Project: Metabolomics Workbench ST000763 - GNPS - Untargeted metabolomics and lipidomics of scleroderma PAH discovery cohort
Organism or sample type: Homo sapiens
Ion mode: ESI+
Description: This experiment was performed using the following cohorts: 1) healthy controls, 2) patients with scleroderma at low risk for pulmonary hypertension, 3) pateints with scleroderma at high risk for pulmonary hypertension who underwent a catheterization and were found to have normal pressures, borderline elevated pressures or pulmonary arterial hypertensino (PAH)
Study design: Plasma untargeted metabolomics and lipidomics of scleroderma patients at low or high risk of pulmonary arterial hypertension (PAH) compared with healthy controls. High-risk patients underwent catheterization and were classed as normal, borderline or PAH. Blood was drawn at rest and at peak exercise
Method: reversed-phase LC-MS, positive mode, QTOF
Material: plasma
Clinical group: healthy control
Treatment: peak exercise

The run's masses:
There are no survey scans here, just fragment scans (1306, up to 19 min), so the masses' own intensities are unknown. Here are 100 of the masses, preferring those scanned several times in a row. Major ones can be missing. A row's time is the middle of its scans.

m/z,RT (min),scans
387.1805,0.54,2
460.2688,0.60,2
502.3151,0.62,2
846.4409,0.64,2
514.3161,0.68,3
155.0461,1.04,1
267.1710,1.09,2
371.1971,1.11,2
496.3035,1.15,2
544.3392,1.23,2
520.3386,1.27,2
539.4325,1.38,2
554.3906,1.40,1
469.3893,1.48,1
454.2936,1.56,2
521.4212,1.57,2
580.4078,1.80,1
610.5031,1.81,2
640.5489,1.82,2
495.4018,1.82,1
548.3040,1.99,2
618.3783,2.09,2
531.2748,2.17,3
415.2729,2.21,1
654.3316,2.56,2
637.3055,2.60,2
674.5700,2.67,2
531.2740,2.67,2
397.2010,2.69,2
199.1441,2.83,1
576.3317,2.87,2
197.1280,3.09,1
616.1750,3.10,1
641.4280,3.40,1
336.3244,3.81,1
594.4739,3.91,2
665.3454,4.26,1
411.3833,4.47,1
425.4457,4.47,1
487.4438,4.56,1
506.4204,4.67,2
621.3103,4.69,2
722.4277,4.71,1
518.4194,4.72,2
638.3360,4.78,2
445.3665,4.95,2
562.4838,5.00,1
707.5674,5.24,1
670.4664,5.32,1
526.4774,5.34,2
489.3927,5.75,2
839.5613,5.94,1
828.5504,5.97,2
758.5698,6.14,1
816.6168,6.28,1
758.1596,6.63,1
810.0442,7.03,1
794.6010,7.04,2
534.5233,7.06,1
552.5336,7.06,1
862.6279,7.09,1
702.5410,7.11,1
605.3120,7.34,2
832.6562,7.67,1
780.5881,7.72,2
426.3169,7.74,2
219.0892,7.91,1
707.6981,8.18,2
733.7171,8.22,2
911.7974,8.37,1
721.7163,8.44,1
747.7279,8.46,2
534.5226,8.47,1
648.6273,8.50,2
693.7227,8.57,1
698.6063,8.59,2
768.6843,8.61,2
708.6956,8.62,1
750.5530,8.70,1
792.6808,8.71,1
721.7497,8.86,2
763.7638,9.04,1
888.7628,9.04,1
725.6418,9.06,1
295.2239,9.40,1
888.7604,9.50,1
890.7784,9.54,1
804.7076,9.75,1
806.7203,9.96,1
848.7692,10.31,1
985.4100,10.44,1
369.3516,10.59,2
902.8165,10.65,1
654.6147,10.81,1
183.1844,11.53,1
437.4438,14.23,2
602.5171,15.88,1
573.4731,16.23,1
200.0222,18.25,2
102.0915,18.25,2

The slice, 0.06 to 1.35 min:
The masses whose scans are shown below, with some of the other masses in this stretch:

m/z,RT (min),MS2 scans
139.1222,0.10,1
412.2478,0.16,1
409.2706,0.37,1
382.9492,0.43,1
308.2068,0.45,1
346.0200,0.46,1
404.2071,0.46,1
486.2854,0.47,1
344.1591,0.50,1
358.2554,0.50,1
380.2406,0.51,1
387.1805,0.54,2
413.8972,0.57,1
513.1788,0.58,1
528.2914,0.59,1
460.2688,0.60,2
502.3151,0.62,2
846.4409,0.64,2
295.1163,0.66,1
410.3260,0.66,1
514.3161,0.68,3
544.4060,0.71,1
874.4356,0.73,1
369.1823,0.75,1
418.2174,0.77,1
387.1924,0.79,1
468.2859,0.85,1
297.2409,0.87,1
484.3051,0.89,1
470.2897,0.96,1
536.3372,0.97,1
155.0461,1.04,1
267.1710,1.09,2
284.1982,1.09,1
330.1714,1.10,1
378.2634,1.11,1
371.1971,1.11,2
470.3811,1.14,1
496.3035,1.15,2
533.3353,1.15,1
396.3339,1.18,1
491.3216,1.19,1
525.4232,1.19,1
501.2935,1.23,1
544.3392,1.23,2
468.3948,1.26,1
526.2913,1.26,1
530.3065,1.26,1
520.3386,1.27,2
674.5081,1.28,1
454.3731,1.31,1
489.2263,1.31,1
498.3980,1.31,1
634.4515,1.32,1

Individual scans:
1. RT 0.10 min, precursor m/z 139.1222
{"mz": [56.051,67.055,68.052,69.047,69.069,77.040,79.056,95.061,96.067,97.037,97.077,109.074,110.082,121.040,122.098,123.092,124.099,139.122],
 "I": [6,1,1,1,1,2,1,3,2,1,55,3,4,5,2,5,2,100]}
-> Likely formula C8H14N2 ([M+H]+, ion C8H15N2+). Confidence 0.86.
Peaks:
- 139.122 = C8H15N2+ precursor
- 123.092 = C7H11N2+ (CH4 lost)
- 97.077 = C5H9N2+ (C3H6 lost)
- 95.061 = C5H7N2+ (C3H8 lost)

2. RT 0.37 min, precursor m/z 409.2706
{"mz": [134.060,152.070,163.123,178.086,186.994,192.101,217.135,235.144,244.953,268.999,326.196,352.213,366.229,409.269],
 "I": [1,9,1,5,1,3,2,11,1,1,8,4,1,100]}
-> Fragments with one fitting formula: 163.123 C10H15N2+. Ranked ion formulas (unconfirmed): C22H37N2O5+ 0.23. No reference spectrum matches.

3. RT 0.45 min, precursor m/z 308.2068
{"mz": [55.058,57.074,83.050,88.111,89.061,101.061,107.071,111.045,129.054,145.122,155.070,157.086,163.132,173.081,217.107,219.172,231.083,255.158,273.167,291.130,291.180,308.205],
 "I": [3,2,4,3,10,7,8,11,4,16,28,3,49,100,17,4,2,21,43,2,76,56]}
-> Mass differences fit NH3 to 291.180. Ranked ion formulas (unconfirmed): C14H30NO6+ 0.73. If right, neutral C14H26O6, [M+NH4]+. If C14H30NO6+: fragment formulas: 291.180 C14H27O6+, 255.158 C14H23O4+, 163.132 C8H19O3+, 155.070 C8H11O3+, 145.122 C8H17O2+, 111.045 C6H7O2+, 107.071 C4H11O3+, 83.050 C5H7O+. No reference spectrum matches.

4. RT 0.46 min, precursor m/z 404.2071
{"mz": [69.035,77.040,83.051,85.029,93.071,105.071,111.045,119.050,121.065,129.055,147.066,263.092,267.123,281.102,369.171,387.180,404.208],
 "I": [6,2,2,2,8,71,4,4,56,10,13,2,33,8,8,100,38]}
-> Likely formula C22H26O6 ([M+NH4]+, ion C22H30NO6+). Confidence 0.99.
Peaks:
- 404.208 = C22H30NO6+ precursor
- 387.180 = C22H27O6+ (NH3 lost)
- 369.171 = C22H25O5+ (H2O + NH3 lost)
- 281.102 = C14H17O6+
- 267.123 = C14H19O5+
- 147.066 = C6H11O4+
- 129.055 = C6H9O3+
- 121.065 = C8H9O+
- 105.071 = C8H9+
- 93.071 = C7H9+
Candidates for C22H26O6 [M+NH4]+, with the chance of each:
- 47% Cc1ccc(C2OC3COC(c4ccc(C)cc4)OC3C(C(O)CO)O2)cc1
- 6% Cc1cccc(C2OC3COC(c4cccc(C)c4)OC3C(C(O)CO)O2)c1
- 5% Cc1ccccc1C1OC2COC(c3ccccc3C)OC2C(C(O)CO)O1
- 4% Cc1ccc(C2OCC(C3OC(c4ccc(C)cc4)OC3C(O)CO)O2)cc1
- 38% something else

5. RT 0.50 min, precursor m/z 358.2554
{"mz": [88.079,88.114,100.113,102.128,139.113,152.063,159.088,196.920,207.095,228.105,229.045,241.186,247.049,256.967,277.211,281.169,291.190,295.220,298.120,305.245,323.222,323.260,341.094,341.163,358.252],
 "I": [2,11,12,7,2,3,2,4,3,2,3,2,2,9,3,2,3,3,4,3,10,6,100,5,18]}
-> Fragments with one fitting formula: 102.128 C6H16N+, 100.113 C6H14N+. Formula: undetermined. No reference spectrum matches.

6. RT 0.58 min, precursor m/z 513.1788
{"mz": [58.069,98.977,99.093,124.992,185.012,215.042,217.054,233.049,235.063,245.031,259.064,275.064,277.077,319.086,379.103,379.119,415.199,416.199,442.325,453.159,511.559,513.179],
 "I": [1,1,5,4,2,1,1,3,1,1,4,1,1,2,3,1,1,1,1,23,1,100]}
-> Mass differences fit C2H4O2 to 453.159. Fragments with one fitting formula: 99.093 C5H11N2+. Formula: undetermined. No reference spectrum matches.

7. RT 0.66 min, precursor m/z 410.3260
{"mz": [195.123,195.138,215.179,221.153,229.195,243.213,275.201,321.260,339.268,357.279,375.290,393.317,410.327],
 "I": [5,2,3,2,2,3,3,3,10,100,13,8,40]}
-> ChenoDeoxyCholic acid, CC(CCC(=O)O)C1CCC2C3C(O)CC4CC(O)CCC4(C)C3CCC12C or a close isomer (C24H40O4, [M+NH4]+). Confidence 0.94.
Peaks:
- 410.327 = C24H44NO4+ precursor
- 375.290 = C24H39O3+ (H2O + NH3 lost)
- 357.279 = C24H37O2+ (2 H2O + NH3 lost)
- 339.268 = C24H35O+

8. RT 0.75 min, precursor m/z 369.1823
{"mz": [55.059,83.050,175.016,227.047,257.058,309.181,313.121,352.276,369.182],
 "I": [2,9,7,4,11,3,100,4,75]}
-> Ion formula probably C21H25N2O4+. A better scan would help confirm this.

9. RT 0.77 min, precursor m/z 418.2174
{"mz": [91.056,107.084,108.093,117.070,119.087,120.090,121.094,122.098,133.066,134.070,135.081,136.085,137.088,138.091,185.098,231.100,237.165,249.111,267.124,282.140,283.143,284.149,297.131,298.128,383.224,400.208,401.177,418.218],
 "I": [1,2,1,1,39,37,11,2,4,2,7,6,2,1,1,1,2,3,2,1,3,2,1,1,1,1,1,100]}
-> Fragments with one fitting formula: 135.081 C9H11O+, 119.087 C9H11+. Formula: undetermined. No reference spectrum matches.

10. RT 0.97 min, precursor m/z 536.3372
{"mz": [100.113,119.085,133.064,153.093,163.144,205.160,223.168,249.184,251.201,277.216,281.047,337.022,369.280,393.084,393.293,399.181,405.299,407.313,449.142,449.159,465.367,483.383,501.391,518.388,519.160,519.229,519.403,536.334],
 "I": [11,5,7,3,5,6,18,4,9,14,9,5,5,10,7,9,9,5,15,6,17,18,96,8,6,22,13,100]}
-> Fragments with one fitting formula: 163.144 C7H19N2O2+, 100.113 C6H14N+. Formula: undetermined. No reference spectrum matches.

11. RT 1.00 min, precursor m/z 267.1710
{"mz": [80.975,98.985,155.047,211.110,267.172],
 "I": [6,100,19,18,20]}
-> Tributyl phosphate, CCCCOP(=O)(OCCCC)OCCCC; C12H27O4P, [M+H]+. No standard was run. Confidence 0.92. Class: Organic phosphoric acids and derivatives.
Peaks:
- 267.172 = C12H28O4P+ precursor
- 211.110 = C8H20O4P+ (C4H8 lost)
- 155.047 = C4H12O4P+
- 98.985 = H4O4P+
Candidates for C12H27O4P [M+H]+, with the chance of each:
- 92% Tributyl phosphate, CCCCOP(=O)(OCCCC)OCCCC
- 8% something else

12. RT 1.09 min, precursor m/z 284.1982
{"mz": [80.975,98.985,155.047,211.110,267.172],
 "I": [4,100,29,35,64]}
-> Appears at about the same time as scan 11, and together they fit one molecule, C12H27O4P, as [M+H]+ there and [M+NH4]+ here. Tributyl phosphate, CCCCOP(=O)(OCCCC)OCCCC; C12H27O4P, [M+NH4]+. No standard was run. Confidence 0.96. Class: Organic phosphoric acids and derivatives.
Peaks:
- 267.172 = C12H28O4P+ (NH3 lost)
- 211.110 = C8H20O4P+ (C4H11N lost)
- 155.047 = C4H12O4P+
- 98.985 = H4O4P+
Candidates for C12H27O4P [M+NH4]+, with the chance of each:
- 96% Tributyl phosphate, CCCCOP(=O)(OCCCC)OCCCC
- 4% something else

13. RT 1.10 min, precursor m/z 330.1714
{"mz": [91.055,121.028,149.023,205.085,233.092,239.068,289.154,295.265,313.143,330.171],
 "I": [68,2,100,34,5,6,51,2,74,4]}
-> Benzyl butyl phthalate, CCCCOC(=O)c1ccccc1C(=O)OCc1ccccc1 or a close isomer (C19H20O4, [M+NH4]+). Confidence 0.98.
Peaks:
- 330.171 = C19H24NO4+ precursor
- 313.143 = C19H21O4+ (NH3 lost)
- 205.085 = C12H13O3+
- 149.023 = C8H5O3+
- 91.055 = C7H7+

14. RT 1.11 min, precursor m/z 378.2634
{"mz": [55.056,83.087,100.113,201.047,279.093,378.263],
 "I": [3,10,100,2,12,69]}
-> Likely formula C22H35NO4 ([M+H]+, ion C22H36NO4+). Confidence 0.94.
Peaks:
- 378.263 = C22H36NO4+ precursor
- 100.113 = C6H14N+

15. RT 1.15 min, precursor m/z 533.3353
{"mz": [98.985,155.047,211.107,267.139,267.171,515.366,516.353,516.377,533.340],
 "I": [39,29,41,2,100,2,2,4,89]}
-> Elutes with scan 11, and together they fit one molecule, C12H27O4P, as [M+H]+ there and [2M+H]+ here. The ion is then C24H55O8P2+.
Peaks:
- 533.340 = C24H55O8P2+ precursor
- 267.171 = C12H28O4P+
- 155.047 = C4H12O4P+
- 98.985 = H4O4P+

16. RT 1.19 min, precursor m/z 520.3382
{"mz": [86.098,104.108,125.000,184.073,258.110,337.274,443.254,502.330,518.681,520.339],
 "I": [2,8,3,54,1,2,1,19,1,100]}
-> Lipid: LPC 18:2 (C26H50NO7P, [M+H]+).
Peaks:
- 520.339 = C26H51NO7P+ precursor
- 502.330 = C26H49NO6P+ (H2O lost)
- 184.073 = C5H15NO4P+
- 125.000 = C2H6O4P+
- 104.108 = C5H14NO+
- 86.098 = C5H12N+

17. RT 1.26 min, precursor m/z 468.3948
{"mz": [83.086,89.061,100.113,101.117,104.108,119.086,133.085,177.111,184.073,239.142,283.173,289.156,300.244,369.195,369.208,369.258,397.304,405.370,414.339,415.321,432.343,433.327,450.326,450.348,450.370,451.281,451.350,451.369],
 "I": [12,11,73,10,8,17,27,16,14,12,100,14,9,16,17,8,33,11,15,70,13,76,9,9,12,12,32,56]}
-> Mass differences fit NH3 to 451.369. Fragments with one fitting formula: 119.086 C9H11+, 100.113 C6H14N+, 83.086 C6H11+. Formula: undetermined. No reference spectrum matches.

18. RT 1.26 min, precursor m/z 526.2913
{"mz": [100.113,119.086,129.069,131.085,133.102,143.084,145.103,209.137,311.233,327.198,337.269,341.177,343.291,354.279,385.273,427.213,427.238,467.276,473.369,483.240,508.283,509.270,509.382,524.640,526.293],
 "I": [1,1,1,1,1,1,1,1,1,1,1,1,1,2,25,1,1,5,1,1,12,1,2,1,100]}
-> Level 3: LPE 22:6 | C27H44NO7P | [M+H]+. The chain is known only by its carbons and double bonds.
Peaks:
- 526.293 = C27H45NO7P+ precursor
- 508.283 = C27H43NO6P+ (H2O lost)
- 133.102 = C10H13+
- 119.086 = C9H11+
- 100.113 = C6H14N+

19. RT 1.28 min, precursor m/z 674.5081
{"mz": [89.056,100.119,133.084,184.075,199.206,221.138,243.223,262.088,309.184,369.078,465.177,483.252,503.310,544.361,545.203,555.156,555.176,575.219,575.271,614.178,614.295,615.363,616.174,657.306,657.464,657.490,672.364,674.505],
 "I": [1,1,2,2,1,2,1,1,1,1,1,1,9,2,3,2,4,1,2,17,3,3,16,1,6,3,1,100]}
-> Ion formula probably C33H72NO12+.

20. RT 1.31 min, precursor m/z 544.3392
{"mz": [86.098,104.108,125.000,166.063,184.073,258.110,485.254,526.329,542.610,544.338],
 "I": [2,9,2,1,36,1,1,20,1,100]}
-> [M+H]+ of LPC 20:4, C28H50NO7P (rule-based lipid annotation).
Peaks:
- 544.338 = C28H51NO7P+ precursor
- 526.329 = C28H49NO6P+ (H2O lost)
- 184.073 = C5H15NO4P+
- 125.000 = C2H6O4P+
- 104.108 = C5H14NO+
- 86.098 = C5H12N+

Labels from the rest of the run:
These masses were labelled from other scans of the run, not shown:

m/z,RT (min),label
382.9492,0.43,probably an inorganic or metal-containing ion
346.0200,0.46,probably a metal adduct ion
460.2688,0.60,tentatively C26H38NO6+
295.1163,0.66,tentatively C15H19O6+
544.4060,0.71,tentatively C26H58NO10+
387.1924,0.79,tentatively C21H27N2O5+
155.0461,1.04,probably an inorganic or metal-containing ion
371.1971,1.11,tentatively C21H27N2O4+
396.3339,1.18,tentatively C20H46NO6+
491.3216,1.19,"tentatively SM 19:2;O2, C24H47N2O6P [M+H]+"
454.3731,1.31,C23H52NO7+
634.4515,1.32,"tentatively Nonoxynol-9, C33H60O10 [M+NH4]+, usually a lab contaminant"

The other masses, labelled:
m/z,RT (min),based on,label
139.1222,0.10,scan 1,probably C8H14N2 [M+H]+
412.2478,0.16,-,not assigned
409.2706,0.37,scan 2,not assigned
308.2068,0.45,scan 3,not assigned
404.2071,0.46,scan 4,probably C22H26O6 [M+NH4]+
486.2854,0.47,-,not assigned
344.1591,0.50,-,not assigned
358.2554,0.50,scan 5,not assigned
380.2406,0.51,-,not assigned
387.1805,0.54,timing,probably [M+H]+ of the molecule that gives 404.2071 (C22H26O6)
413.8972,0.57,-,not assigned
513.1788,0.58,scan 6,not assigned
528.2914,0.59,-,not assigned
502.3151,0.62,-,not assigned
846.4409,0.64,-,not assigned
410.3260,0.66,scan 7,"ChenoDeoxyCholic acid or an isomer, C24H40O4 [M+NH4]+"
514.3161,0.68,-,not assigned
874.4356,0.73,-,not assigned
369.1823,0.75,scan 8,tentatively C21H25N2O4+
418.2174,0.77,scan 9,not assigned
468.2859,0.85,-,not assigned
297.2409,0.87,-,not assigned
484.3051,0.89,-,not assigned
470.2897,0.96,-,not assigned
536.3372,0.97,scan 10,not assigned
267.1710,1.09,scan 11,"Tributyl phosphate, C12H27O4P [M+H]+, usually a lab contaminant"
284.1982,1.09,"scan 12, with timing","probably [M+NH4]+ of the molecule that gives 267.1710 (Tributyl phosphate), usually a lab contaminant"
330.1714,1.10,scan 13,"Benzyl butyl phthalate or an isomer, C19H20O4 [M+NH4]+, usually a lab contaminant"
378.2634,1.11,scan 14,probably C22H35NO4 [M+H]+
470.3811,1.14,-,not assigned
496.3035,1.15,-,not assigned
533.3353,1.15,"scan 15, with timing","probably [2M+H]+ of the molecule that gives 267.1710 (Tributyl phosphate), usually a lab contaminant"
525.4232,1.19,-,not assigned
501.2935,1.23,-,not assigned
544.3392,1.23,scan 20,"LPC 20:4, C28H50NO7P [M+H]+"
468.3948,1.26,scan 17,not assigned
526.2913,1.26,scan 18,"LPE 22:6, C27H44NO7P [M+H]+"
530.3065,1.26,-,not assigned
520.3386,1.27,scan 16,"LPC 18:2, C26H50NO7P [M+H]+"
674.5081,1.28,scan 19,tentatively C33H72NO12+
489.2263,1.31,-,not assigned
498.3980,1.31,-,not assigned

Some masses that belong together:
- At 0.46 min, 2 masses probably come from one molecule, C22H26O6: 404.2071 [M+NH4]+ and 387.1805 [M+H]+.
- At 1.09 min, 3 masses probably come from one molecule, Tributyl phosphate (C12H27O4P), usually a lab contaminant: 267.1710 [M+H]+, 284.1982 [M+NH4]+ and 533.3353 [2M+H]+.